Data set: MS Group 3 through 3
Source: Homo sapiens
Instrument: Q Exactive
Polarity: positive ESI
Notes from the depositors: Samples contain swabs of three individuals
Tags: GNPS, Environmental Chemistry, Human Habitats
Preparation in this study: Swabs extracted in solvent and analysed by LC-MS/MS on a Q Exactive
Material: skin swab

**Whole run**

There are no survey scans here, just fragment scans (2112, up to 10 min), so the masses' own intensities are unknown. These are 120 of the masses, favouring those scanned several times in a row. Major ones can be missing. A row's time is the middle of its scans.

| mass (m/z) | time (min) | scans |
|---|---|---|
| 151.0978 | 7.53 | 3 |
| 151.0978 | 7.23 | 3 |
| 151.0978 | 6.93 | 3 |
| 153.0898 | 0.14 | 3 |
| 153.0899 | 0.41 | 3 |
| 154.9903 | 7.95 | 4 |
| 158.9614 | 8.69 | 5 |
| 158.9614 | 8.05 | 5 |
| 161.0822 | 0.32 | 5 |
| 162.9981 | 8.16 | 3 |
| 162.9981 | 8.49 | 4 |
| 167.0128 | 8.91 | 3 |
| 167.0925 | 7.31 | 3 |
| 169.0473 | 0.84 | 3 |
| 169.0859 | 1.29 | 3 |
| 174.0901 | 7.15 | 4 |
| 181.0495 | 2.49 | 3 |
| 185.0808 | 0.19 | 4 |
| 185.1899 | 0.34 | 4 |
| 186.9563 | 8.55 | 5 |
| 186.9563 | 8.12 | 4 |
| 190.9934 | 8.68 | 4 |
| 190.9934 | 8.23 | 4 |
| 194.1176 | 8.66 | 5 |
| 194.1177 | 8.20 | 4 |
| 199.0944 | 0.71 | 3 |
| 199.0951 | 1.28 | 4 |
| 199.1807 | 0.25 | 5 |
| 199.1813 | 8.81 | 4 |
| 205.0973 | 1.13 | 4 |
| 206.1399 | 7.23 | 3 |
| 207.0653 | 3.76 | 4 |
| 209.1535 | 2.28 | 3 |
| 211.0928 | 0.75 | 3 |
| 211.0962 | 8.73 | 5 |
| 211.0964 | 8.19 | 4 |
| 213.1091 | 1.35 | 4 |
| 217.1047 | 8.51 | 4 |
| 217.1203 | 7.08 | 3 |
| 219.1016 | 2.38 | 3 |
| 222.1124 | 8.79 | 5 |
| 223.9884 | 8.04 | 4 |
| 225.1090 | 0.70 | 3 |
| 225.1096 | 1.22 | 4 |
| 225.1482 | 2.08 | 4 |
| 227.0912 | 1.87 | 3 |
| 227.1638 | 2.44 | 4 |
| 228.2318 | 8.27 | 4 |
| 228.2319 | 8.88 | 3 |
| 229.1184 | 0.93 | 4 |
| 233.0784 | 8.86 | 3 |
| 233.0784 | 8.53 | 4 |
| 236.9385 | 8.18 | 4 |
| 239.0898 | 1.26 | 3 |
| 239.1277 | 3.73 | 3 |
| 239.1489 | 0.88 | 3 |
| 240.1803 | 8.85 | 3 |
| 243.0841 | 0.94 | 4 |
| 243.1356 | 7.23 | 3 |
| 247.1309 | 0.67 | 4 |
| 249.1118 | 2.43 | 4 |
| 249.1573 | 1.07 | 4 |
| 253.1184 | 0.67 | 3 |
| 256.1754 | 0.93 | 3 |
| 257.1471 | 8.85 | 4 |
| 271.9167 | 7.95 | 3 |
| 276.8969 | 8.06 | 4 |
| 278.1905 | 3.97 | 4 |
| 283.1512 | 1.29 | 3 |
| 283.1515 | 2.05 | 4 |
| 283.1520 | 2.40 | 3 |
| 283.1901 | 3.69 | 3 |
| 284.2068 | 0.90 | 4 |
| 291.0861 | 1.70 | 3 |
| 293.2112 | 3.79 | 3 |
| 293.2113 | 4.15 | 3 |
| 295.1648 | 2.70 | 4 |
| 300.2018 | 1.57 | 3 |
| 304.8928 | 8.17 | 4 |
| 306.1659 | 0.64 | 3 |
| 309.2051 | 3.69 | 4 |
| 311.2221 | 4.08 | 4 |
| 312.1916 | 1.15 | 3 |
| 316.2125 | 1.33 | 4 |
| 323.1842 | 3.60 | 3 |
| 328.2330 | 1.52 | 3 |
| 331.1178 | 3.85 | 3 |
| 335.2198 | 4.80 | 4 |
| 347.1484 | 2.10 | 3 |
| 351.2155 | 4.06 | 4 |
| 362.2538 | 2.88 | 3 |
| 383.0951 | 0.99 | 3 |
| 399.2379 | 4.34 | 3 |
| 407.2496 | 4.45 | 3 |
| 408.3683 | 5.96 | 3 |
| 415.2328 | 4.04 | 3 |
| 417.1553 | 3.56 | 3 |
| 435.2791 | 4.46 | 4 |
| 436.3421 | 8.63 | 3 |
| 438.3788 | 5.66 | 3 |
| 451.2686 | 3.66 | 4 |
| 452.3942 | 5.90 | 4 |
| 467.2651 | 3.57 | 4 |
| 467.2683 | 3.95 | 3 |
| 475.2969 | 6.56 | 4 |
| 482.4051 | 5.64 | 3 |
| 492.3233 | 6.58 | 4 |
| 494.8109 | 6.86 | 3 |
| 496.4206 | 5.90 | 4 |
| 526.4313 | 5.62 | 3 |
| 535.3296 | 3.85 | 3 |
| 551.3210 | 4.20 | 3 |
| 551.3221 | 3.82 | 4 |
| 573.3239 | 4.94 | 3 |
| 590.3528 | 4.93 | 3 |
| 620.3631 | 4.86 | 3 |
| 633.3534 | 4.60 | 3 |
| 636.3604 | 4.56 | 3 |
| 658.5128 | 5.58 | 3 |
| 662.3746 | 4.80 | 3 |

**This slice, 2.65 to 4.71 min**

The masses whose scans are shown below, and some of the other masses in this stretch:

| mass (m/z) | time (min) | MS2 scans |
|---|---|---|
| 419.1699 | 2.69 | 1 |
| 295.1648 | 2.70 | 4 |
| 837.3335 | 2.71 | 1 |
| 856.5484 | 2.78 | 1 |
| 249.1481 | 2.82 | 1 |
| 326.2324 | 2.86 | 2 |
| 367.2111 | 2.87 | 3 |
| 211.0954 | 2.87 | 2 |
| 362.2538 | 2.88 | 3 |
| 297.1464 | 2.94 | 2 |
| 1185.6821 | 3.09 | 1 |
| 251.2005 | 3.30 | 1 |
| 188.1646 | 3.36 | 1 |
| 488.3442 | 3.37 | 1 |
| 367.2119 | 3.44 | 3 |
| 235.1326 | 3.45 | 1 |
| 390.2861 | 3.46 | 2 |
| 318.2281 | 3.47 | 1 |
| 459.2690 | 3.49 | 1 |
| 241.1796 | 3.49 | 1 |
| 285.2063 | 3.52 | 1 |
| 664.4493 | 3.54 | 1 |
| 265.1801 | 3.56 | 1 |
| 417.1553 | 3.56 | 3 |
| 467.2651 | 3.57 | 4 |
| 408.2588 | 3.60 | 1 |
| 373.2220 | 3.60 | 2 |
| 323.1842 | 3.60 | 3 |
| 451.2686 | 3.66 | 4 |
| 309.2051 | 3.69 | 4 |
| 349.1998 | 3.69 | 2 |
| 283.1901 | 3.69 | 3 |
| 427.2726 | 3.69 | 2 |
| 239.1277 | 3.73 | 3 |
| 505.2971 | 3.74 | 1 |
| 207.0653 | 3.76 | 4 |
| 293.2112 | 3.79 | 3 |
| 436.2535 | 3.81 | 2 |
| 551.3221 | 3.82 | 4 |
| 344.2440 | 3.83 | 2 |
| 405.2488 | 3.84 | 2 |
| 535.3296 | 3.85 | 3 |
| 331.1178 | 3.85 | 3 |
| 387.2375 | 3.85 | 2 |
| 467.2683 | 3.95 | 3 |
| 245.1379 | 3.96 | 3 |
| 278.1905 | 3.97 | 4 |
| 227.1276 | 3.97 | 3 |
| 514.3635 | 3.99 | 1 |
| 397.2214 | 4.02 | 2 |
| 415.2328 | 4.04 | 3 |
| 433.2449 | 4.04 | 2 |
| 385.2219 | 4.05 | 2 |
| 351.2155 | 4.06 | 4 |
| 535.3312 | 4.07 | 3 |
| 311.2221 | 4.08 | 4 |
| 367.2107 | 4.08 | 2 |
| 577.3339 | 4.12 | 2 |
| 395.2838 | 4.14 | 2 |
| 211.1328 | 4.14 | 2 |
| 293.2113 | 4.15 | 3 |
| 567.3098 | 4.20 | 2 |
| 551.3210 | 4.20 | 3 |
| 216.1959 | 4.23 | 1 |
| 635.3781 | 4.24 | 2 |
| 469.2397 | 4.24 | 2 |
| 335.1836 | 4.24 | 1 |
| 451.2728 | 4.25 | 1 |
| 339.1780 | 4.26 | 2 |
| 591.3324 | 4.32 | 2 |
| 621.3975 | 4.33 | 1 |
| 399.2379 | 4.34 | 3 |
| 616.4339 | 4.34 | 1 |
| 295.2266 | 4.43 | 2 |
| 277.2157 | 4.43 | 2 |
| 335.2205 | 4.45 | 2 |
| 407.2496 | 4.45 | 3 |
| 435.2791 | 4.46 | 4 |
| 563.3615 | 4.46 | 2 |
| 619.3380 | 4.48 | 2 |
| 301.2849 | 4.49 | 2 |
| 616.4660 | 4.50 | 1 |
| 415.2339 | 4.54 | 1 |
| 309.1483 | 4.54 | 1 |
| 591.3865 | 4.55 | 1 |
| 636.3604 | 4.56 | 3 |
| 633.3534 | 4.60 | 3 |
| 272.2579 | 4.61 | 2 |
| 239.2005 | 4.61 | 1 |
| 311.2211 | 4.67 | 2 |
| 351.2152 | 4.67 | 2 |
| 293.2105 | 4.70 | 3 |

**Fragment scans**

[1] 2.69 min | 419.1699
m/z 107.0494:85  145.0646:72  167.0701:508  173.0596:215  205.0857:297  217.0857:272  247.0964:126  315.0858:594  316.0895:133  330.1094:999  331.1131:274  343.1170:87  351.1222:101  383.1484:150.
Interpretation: Likely syringaresinol, COc1cc(C2OCC3C(c4cc(OC)c(O)c(OC)c4)OCC23)cc(OC)c1O or a close isomer (C22H26O8, [M+H]+).
Annotated peaks: m/z 383.1484 C22H23O6+; m/z 351.1222 C21H19O5+; m/z 343.1170 C19H19O6+; m/z 330.1094 C18H18O6+•; m/z 315.0858 C17H15O6+; m/z 247.0964 C14H15O4+; m/z 217.0857 C13H13O3+; m/z 205.0857 C12H13O3+; m/z 173.0596 C11H9O2+; m/z 167.0701 C9H11O3+; m/z 145.0646 C10H9O+; m/z 107.0494 C7H7O+
Possible structures for C22H26O8 [M+H]+ (probability): syringaresinol, COc1cc(C2OCC3C(c4cc(OC)c(O)c(OC)c4)OCC23)cc(OC)c1O: 44%; not listed: 56%

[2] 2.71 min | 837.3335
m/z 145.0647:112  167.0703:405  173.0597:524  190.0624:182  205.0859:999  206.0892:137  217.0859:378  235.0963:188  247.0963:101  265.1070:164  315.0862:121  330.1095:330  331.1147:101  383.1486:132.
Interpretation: Appears at about the same time as scan 1, and the two masses fit one molecule, C22H26O8, as [M+H]+ there and [2M+H]+ here. That would make the ion C44H53O16+.
Annotated peaks: m/z 383.1486 C22H23O6+; m/z 330.1095 C18H18O6+•; m/z 315.0862 C17H15O6+; m/z 265.1070 C14H17O5+; m/z 247.0963 C14H15O4+; m/z 235.0963 C13H15O4+; m/z 217.0859 C13H13O3+; m/z 205.0859 C12H13O3+; m/z 190.0624 C11H10O3+•; m/z 173.0597 C11H9O2+; m/z 167.0703 C9H11O3+; m/z 145.0647 C10H9O+

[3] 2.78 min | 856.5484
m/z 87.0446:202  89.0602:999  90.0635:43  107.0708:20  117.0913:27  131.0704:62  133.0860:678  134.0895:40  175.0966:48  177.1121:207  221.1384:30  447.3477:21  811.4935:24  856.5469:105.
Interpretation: Tentative composition C38H82NO19+. Likely class: Organooxygen compounds.
Annotated peaks: m/z 856.5469 precursor; m/z 177.1121 C8H17O4+; m/z 175.0966 C8H15O4+; m/z 133.0860 C6H13O3+; m/z 131.0704 C6H11O3+; m/z 89.0602 C4H9O2+; m/z 87.0446 C4H7O2+
Possible structures for C38H78O19 [M+NH4]+ (probability): CCC(CO)(COCCOCCOCCOCCOCCOCCOCCOCCO)COCCOCCOCCOCCOCCOCCOCCOCCO (in silico): 8%; OCCOCCOCCOCCOCCOCCOCCOCCOCCCCOCCOCCOCCOCCOCCOCCOCCOCCOCCO: 4%; not listed: 88%

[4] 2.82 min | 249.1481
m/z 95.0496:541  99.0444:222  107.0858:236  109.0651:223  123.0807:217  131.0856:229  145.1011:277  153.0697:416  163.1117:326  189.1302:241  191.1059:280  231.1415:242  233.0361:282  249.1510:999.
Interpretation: Candidate ion formulas, none certain: C15H21O3+ 0.86. Assuming C15H21O3+: peaks explained: 163.1117 C11H15O+, 153.0697 C12H9+, 145.1011 C11H13+, 131.0856 C10H11+, 109.0651 C7H9O+, 107.0858 C8H11+, 99.0444 C5H7O2+, 95.0496 C6H7O+.

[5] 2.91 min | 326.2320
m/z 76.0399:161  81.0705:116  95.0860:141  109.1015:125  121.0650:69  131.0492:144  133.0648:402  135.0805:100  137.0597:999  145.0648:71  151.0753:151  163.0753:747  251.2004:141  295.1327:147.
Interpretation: Ion formula C18H32NO4+; adduct and structure open. Likely class: Phenols.
Annotated peaks: m/z 251.2004 C16H27O2+; m/z 163.0753 C10H11O2+; m/z 151.0753 C9H11O2+; m/z 145.0648 C10H9O+; m/z 137.0597 C8H9O2+; m/z 135.0805 C9H11O+; m/z 133.0648 C9H9O+; m/z 131.0492 C9H7O+; m/z 121.0650 C8H9O+; m/z 109.1015 C8H13+; m/z 95.0860 C7H11+; m/z 81.0705 C6H9+

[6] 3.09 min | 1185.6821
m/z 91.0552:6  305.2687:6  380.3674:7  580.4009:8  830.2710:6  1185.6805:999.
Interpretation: Tentative composition C52H106NaO27+. Another ion of the same compound would help confirm this.
Annotated peaks: m/z 1185.6805 precursor; m/z 305.2687 C17H37O4+; m/z 91.0552 C7H7+

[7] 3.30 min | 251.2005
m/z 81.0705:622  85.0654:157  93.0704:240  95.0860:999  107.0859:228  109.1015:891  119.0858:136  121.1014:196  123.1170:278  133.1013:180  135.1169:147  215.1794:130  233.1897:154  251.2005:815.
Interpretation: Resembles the [M+H]+ spectrum of FA 20:3 (m/z 307.2632); the precursor differs by -C4H8. That gives C16H26O2 ([M+H]+). Most simply C4H8 fewer (shorter chain), position undetermined. The formula is firmer than the structure.
Annotated peaks: m/z 251.2005 precursor; m/z 233.1897 C16H25O+; m/z 135.1169 C10H15+; m/z 133.1013 C10H13+; m/z 123.1170 C9H15+; m/z 121.1014 C9H13+; m/z 119.0858 C9H11+; m/z 109.1015 C8H13+; m/z 107.0859 C8H11+; m/z 95.0860 C7H11+; m/z 93.0704 C7H9+; m/z 85.0654 C5H9O+; m/z 81.0705 C6H9+

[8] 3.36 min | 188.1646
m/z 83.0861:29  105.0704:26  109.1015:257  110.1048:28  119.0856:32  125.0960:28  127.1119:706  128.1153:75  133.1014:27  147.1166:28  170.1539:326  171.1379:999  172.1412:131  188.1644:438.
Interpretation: Ion formula C10H22NO2+; adduct and structure open. Likely class: Organonitrogen compounds.
Annotated peaks: m/z 188.1644 precursor; m/z 171.1379 C10H19O2+; m/z 170.1539 C10H20NO+; m/z 127.1119 C8H15O+; m/z 109.1015 C8H13+

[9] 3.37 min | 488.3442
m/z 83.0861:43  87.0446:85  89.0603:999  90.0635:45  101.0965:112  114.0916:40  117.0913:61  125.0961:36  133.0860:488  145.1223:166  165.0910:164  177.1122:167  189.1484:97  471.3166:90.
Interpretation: Likely formula C22H46O10 ([M+NH4]+, ion C22H50NO10+). Likely class: Organooxygen compounds.
Annotated peaks: m/z 471.3166 C22H47O10+; m/z 189.1484 C10H21O3+; m/z 177.1122 C8H17O4+; m/z 165.0910 C10H13O2+; m/z 145.1223 C8H17O2+; m/z 133.0860 C6H13O3+; m/z 117.0913 C6H13O2+; m/z 101.0965 C6H13O+; m/z 89.0603 C4H9O2+; m/z 87.0446 C4H7O2+; m/z 83.0861 C6H11+
Possible structures for C22H46O10 [M+NH4]+ (probability): CCCCOCCOCCOCCOCCOCCOCCOCCOCCOCCO: 38%; CC(C)COCCOCCOCCOCCOCCOCCOCCOCCOCCO: 4%; CCC(C)OCCOCCOCCOCCOCCOCCOCCOCCOCCO: 3%; not listed: 55%

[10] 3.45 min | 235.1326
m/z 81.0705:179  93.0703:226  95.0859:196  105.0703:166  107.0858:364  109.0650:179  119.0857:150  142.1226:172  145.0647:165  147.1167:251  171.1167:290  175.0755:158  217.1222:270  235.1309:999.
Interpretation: Losses from the precursor: H2O to 217.1222, CH2O2 + H2O to 171.1167. Low-mass fragments fit 171.1167 C13H15+, 147.1167 C11H15+, 119.0857 C9H11+, 109.0650 C7H9O+, 107.0858 C8H11+, 105.0703 C8H9+, 95.0859 C7H11+, 93.0703 C7H9+, 81.0705 C6H9+.

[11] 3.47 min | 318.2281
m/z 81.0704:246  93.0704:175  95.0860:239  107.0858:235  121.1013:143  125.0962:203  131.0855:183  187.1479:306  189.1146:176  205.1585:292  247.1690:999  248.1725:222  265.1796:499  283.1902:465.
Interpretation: Likely formula C16H28O5 ([M+NH4]+, ion C16H32NO5+).
Annotated peaks: m/z 283.1902 C16H27O4+; m/z 265.1796 C16H25O3+; m/z 247.1690 C16H23O2+; m/z 205.1585 C14H21O+; m/z 187.1479 C14H19+; m/z 131.0855 C10H11+; m/z 121.1013 C9H13+; m/z 107.0858 C8H11+; m/z 95.0860 C7H11+; m/z 93.0704 C7H9+; m/z 81.0704 C6H9+

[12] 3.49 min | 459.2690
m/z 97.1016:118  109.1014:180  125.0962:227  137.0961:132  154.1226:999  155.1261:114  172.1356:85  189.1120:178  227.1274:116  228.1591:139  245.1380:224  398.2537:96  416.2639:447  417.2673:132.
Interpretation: Likely formula C22H38N2O8 ([M+H]+, ion C22H39N2O8+).
Annotated peaks: m/z 416.2639 C21H38NO7+; m/z 398.2537 C21H36NO6+; m/z 245.1380 C12H21O5+; m/z 228.1591 C12H22NO3+; m/z 227.1274 C12H19O4+; m/z 189.1120 C9H17O4+; m/z 154.1226 C9H16NO+; m/z 137.0961 C9H13O+; m/z 109.1014 C8H13+; m/z 97.1016 C7H13+

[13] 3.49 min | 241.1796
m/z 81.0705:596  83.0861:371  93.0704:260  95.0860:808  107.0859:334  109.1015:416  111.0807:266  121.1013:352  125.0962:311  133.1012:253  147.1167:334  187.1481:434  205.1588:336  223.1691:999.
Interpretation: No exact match. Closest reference: FA 18:2;O ([M+H]+ 297.2424), shifted by -56.0626 (-C4H8). So [M+H]+ of C14H24O3. Treat the relationship as a lead only.
Annotated peaks: m/z 223.1691 C14H23O2+; m/z 205.1588 C14H21O+; m/z 187.1481 C14H19+; m/z 147.1167 C11H15+; m/z 121.1013 C9H13+; m/z 111.0807 C7H11O+; m/z 109.1015 C8H13+; m/z 107.0859 C8H11+; m/z 95.0860 C7H11+; m/z 93.0704 C7H9+; m/z 83.0861 C6H11+; m/z 81.0705 C6H9+

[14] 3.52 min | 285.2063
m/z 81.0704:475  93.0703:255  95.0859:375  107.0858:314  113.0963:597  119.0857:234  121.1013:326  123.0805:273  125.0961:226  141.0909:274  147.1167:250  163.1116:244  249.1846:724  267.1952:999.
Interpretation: Likely formula C16H28O4 ([M+H]+, ion C16H29O4+).
Annotated peaks: m/z 267.1952 C16H27O3+; m/z 249.1846 C16H25O2+; m/z 147.1167 C11H15+; m/z 141.0909 C8H13O2+; m/z 121.1013 C9H13+; m/z 119.0857 C9H11+; m/z 113.0963 C7H13O+; m/z 107.0858 C8H11+; m/z 95.0859 C7H11+; m/z 93.0703 C7H9+; m/z 81.0704 C6H9+

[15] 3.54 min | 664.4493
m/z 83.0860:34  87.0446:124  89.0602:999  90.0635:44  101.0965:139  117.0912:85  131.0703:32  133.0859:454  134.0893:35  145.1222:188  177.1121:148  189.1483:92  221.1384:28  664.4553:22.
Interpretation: Likely formula C30H62O14 ([M+NH4]+, ion C30H66NO14+). Likely class: Organooxygen compounds. A better scan would help confirm this.
Annotated peaks: m/z 664.4553 precursor; m/z 189.1483 C10H21O3+; m/z 177.1121 C8H17O4+; m/z 145.1222 C8H17O2+; m/z 133.0859 C6H13O3+; m/z 117.0912 C6H13O2+; m/z 101.0965 C6H13O+; m/z 89.0602 C4H9O2+; m/z 87.0446 C4H7O2+
Possible structures for C30H62O14 [M+NH4]+ (probability): CCCCOCCOCCOCCOCCOCCOCCOCCOCCOCCOCCOCCOCCOCCO (in silico): 15%; CC(C)COCCOCCOCCOCCOCCOCCOCCOCCOCCOCCOCCOCCOCCO: 4%; not listed: 81%

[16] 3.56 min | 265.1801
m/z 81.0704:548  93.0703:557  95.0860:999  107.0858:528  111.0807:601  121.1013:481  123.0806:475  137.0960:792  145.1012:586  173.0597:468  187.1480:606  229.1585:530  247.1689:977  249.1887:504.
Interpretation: Losses from the precursor: H2O to 247.1689, 2 H2O to 229.1585. Low-mass fragments fit 145.1012 C11H13+, 121.1013 C9H13+, 111.0807 C7H11O+, 107.0858 C8H11+, 95.0860 C7H11+, 93.0703 C7H9+, 81.0704 C6H9+.

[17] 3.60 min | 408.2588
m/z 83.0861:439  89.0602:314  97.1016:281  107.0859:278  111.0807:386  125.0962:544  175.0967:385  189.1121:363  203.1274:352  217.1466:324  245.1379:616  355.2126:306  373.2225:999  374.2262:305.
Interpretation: Ion formula C19H38NO8+; adduct and structure open.
Annotated peaks: m/z 373.2225 C19H33O7+; m/z 355.2126 C19H31O6+; m/z 245.1379 C12H21O5+; m/z 217.1466 C14H19NO+•; m/z 203.1274 C10H19O4+; m/z 189.1121 C9H17O4+; m/z 175.0967 C8H15O4+; m/z 111.0807 C7H11O+; m/z 107.0859 C8H11+; m/z 97.1016 C7H13+; m/z 89.0602 C4H9O2+; m/z 83.0861 C6H11+

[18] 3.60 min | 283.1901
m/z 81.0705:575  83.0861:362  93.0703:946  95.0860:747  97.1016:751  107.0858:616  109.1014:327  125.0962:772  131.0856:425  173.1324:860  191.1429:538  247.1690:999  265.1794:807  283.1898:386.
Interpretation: Ion formula C16H27O4+; adduct and structure open.
Annotated peaks: m/z 283.1898 precursor; m/z 265.1794 C16H25O3+; m/z 247.1690 C16H23O2+; m/z 191.1429 C13H19O+; m/z 173.1324 C13H17+; m/z 131.0856 C10H11+; m/z 109.1014 C8H13+; m/z 107.0858 C8H11+; m/z 97.1016 C7H13+; m/z 95.0860 C7H11+; m/z 93.0703 C7H9+; m/z 83.0861 C6H11+; m/z 81.0705 C6H9+

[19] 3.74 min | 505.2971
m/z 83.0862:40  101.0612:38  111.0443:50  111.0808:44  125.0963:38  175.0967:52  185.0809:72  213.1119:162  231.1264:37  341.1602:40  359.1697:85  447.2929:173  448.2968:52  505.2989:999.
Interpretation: Likely formula C23H46O10 ([M+Na]+, ion C23H46NaO10+). Another ion of the same compound would help confirm this.
Annotated peaks: m/z 505.2989 precursor; m/z 447.2929 C21H44NaO8+; m/z 359.1697 C15H28NaO8+; m/z 213.1119 C11H17O4+; m/z 185.0809 C9H13O4+; m/z 175.0967 C8H15O4+; m/z 111.0808 C7H11O+; m/z 111.0443 C6H7O2+; m/z 83.0862 C6H11+

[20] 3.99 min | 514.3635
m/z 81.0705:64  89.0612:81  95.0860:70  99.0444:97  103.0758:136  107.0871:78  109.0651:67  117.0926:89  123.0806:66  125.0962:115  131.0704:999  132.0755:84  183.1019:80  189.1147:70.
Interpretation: Low-mass fragments fit 131.0704 C6H11O3+, 109.0651 C7H9O+, 103.0758 C5H11O2+, 99.0444 C5H7O2+, 95.0860 C7H11+, 81.0705 C6H9+.

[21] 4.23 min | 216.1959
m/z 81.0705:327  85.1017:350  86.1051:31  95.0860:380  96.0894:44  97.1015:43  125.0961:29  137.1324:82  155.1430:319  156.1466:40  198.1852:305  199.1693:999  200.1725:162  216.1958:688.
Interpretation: Tentatively NAE 10:0, CCCCCCCCCC(=O)NCCO or a related isomer (C12H25NO2, [M+H]+). Likely class: Organonitrogen compounds.
Annotated peaks: m/z 216.1958 precursor; m/z 199.1693 C12H23O2+; m/z 198.1852 C12H24NO+; m/z 155.1430 C10H19O+; m/z 137.1324 C10H17+; m/z 97.1015 C7H13+; m/z 95.0860 C7H11+; m/z 85.1017 C6H13+; m/z 81.0705 C6H9+
Possible structures for C12H25NO2 [M+H]+ (probability): NAE 10:0, CCCCCCCCCC(=O)NCCO: 39%; 2-aminoethyl decanoate, CCCCCCCCCC(=O)OCCN: 7%; not listed: 54%

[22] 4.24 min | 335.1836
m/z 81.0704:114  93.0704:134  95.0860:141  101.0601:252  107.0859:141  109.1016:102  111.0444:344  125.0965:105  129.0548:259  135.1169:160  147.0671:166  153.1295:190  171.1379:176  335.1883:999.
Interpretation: Low-mass fragments fit 135.1169 C10H15+, 129.0548 C6H9O3+, 111.0444 C6H7O2+, 109.1016 C8H13+, 107.0859 C8H11+, 101.0601 C5H9O2+, 95.0860 C7H11+, 93.0704 C7H9+, 81.0704 C6H9+. Candidate ion formulas, none certain: C19H27O5+ 0.10.

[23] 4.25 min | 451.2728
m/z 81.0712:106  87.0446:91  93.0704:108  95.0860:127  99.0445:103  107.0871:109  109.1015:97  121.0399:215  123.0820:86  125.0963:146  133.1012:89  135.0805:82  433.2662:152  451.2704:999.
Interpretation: Low-mass fragments fit 133.1012 C10H13+, 109.1015 C8H13+, 99.0445 C5H7O2+, 95.0860 C7H11+, 93.0704 C7H9+, 87.0446 C4H7O2+.

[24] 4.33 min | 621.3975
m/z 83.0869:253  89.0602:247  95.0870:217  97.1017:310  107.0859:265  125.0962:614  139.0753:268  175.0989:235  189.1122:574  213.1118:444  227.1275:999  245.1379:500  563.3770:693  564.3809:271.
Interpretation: Low-mass fragments fit 107.0859 C8H11+, 97.1017 C7H13+, 89.0602 C4H9O2+.

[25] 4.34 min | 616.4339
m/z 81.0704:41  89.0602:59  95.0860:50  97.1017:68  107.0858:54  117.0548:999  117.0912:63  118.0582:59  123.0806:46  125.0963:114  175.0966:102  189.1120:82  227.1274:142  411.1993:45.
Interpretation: Candidate ion formulas, none certain: C33H63NO7P+ 0.53. The first would be C33H62NO7P as [M+H]+. Assuming C33H63NO7P+: assigned ions: 227.1274 C12H19O4+, 189.1120 C9H17O4+, 175.0966 C8H15O4+, 117.0912 C6H13O2+, 117.0548 C5H9O3+, 107.0858 C8H11+, 97.1017 C7H13+, 95.0860 C7H11+, 81.0704 C6H9+.

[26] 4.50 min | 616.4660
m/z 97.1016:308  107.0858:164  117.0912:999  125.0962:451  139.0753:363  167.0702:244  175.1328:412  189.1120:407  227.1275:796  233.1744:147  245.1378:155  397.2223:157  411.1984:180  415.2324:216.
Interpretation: Low-mass fragments fit 117.0912 C6H13O2+, 107.0858 C8H11+, 97.1016 C7H13+.

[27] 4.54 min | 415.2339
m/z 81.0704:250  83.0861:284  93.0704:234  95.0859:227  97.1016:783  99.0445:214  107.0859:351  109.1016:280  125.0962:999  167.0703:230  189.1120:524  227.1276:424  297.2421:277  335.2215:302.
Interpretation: Likely formula C21H34O8 ([M+H]+, ion C21H35O8+).
Annotated peaks: m/z 335.2215 C20H31O4+; m/z 297.2421 C18H33O3+; m/z 227.1276 C12H19O4+; m/z 189.1120 C9H17O4+; m/z 167.0703 C9H11O3+; m/z 109.1016 C8H13+; m/z 107.0859 C8H11+; m/z 99.0445 C5H7O2+; m/z 97.1016 C7H13+; m/z 95.0859 C7H11+; m/z 93.0704 C7H9+; m/z 83.0861 C6H11+; m/z 81.0704 C6H9+

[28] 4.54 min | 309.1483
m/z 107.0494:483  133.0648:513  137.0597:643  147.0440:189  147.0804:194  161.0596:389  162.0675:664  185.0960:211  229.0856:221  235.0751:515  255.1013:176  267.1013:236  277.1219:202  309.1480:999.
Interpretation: Ion formula C20H21O3+; adduct and structure open.
Annotated peaks: m/z 309.1480 precursor; m/z 277.1219 C19H17O2+; m/z 267.1013 C17H15O3+; m/z 255.1013 C16H15O3+; m/z 235.0751 C16H11O2+; m/z 229.0856 C14H13O3+; m/z 185.0960 C13H13O+; m/z 162.0675 C10H10O2+•; m/z 161.0596 C10H9O2+; m/z 147.0804 C10H11O+; m/z 147.0440 C9H7O2+; m/z 137.0597 C8H9O2+; m/z 133.0648 C9H9O+; m/z 107.0494 C7H7O+

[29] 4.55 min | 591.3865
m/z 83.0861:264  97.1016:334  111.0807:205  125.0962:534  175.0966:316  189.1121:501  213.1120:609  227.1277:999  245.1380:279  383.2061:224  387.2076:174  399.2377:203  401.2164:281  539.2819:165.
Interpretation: Tentative composition C34H55O8+.
Annotated peaks: m/z 401.2164 C20H33O8+; m/z 399.2377 C21H35O7+; m/z 383.2061 C20H31O7+; m/z 245.1380 C12H21O5+; m/z 227.1277 C12H19O4+; m/z 213.1120 C11H17O4+; m/z 189.1121 C9H17O4+; m/z 175.0966 C8H15O4+; m/z 111.0807 C7H11O+; m/z 97.1016 C7H13+; m/z 83.0861 C6H11+

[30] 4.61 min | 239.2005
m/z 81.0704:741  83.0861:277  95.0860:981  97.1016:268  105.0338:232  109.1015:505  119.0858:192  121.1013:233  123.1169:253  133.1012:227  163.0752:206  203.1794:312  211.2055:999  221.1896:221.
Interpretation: Ion formula C15H27O2+; adduct and structure open.
Annotated peaks: m/z 221.1896 C15H25O+; m/z 211.2055 C14H27O+; m/z 203.1794 C15H23+; m/z 123.1169 C9H15+; m/z 121.1013 C9H13+; m/z 119.0858 C9H11+; m/z 109.1015 C8H13+; m/z 97.1016 C7H13+; m/z 95.0860 C7H11+; m/z 83.0861 C6H11+; m/z 81.0704 C6H9+

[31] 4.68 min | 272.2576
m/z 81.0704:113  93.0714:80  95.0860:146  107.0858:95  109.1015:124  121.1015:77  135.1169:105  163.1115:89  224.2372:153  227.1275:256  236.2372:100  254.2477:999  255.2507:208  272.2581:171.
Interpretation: Ion formula C16H34NO2+; adduct and structure open.
Annotated peaks: m/z 272.2581 precursor; m/z 254.2477 C16H32NO+; m/z 236.2372 C16H30N+; m/z 224.2372 C15H30N+; m/z 135.1169 C10H15+; m/z 121.1015 C9H13+; m/z 109.1015 C8H13+; m/z 107.0858 C8H11+; m/z 95.0860 C7H11+; m/z 81.0704 C6H9+

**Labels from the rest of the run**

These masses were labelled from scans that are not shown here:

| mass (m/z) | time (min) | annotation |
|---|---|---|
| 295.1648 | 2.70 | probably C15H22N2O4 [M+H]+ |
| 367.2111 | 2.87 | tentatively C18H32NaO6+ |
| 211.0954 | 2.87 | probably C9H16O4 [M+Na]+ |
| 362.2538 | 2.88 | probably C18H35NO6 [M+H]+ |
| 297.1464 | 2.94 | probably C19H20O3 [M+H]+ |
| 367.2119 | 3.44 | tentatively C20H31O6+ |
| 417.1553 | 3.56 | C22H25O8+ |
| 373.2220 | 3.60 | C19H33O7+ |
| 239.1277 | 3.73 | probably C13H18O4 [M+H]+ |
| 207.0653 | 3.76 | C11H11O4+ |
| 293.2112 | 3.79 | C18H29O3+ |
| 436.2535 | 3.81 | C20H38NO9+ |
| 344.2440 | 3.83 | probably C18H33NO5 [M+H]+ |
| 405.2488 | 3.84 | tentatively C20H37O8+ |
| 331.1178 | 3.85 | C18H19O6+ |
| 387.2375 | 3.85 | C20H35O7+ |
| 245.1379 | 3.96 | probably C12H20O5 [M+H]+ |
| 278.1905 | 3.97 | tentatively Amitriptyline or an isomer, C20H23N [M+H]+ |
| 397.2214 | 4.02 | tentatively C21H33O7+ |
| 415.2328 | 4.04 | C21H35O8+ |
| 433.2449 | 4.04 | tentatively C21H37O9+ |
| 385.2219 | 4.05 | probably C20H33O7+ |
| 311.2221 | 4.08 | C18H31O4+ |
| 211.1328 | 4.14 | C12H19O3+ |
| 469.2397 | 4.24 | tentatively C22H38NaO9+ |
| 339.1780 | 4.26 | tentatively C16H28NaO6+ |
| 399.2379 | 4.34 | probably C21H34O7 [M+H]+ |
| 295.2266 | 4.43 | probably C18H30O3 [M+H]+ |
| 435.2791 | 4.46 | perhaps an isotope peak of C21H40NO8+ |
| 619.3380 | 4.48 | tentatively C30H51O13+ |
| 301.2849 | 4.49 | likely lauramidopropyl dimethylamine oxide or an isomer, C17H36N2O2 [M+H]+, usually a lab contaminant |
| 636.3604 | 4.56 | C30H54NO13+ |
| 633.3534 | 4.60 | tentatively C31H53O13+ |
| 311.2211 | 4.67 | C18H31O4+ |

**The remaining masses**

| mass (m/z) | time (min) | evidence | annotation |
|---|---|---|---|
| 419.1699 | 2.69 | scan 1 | likely syringaresinol or an isomer, C22H26O8 [M+H]+ |
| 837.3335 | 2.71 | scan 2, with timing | probably [2M+H]+ of the molecule that gives 419.1699 (likely syringaresinol or an isomer) |
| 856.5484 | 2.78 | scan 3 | tentatively C38H82NO19+ |
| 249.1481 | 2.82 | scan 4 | unknown |
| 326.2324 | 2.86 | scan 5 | C18H32NO4+ |
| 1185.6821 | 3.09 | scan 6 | tentatively C52H106NaO27+, in a PEG-type series, so probably a contaminant |
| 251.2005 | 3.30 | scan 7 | probably C16H26O2 [M+H]+ |
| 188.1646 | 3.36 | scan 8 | C10H22NO2+ |
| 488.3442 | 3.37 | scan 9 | probably C22H46O10 [M+NH4]+ |
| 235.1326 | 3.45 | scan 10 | unknown |
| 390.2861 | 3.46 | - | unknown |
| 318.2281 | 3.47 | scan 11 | probably C16H28O5 [M+NH4]+ |
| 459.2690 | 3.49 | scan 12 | probably C22H38N2O8 [M+H]+ |
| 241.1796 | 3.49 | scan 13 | probably C14H24O3 [M+H]+ |
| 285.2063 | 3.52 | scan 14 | probably C16H28O4 [M+H]+ |
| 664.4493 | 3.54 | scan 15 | probably C30H62O14 [M+NH4]+ |
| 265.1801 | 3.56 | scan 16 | unknown |
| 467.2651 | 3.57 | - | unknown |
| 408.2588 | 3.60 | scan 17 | C19H38NO8+ |
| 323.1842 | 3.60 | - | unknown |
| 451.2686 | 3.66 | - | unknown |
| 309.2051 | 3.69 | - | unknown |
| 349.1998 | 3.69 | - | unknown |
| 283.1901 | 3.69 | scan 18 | C16H27O4+ |
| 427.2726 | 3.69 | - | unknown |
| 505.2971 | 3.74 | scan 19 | probably C23H46O10 [M+Na]+ |
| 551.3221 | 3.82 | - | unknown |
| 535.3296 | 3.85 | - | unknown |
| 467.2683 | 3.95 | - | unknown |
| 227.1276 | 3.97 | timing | probably [M+H-H2O]+ of the molecule that gives 245.1379 (C12H20O5) |
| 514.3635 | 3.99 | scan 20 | unknown |
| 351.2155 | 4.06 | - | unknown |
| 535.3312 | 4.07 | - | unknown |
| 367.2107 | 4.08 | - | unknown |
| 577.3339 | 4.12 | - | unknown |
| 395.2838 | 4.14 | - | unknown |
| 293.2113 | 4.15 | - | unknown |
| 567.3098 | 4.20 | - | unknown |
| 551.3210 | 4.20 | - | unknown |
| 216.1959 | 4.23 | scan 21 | tentatively NAE 10:0 or an isomer, C12H25NO2 [M+H]+ |
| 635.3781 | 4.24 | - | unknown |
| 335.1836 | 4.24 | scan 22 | unknown |
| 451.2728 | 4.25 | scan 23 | unknown |
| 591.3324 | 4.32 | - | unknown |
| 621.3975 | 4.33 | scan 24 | unknown |
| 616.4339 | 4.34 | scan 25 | unknown |
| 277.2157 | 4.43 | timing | probably [M+H-H2O]+ of the molecule that gives 295.2266 (C18H30O3) |
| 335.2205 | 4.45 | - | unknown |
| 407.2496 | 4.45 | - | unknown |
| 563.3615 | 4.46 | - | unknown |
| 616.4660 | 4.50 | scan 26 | unknown |
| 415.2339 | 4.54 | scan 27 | probably C21H34O8 [M+H]+ |
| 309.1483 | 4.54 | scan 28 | C20H21O3+ |
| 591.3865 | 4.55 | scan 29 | tentatively C34H55O8+ |
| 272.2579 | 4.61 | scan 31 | C16H34NO2+ |
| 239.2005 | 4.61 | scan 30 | C15H27O2+ |
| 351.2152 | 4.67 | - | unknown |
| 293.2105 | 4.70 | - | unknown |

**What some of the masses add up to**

- At 2.69 min, 2 masses probably come from one molecule, likely syringaresinol or an isomer (C22H26O8): 419.1699 [M+H]+ and 837.3335 [2M+H]+.
- At 3.96 min, 2 masses probably come from one molecule, C12H20O5: 245.1379 [M+H]+ and 227.1276 [M+H-H2O]+.
- At 4.43 min, 2 masses probably come from one molecule, C18H30O3: 295.2266 [M+H]+ and 277.2157 [M+H-H2O]+.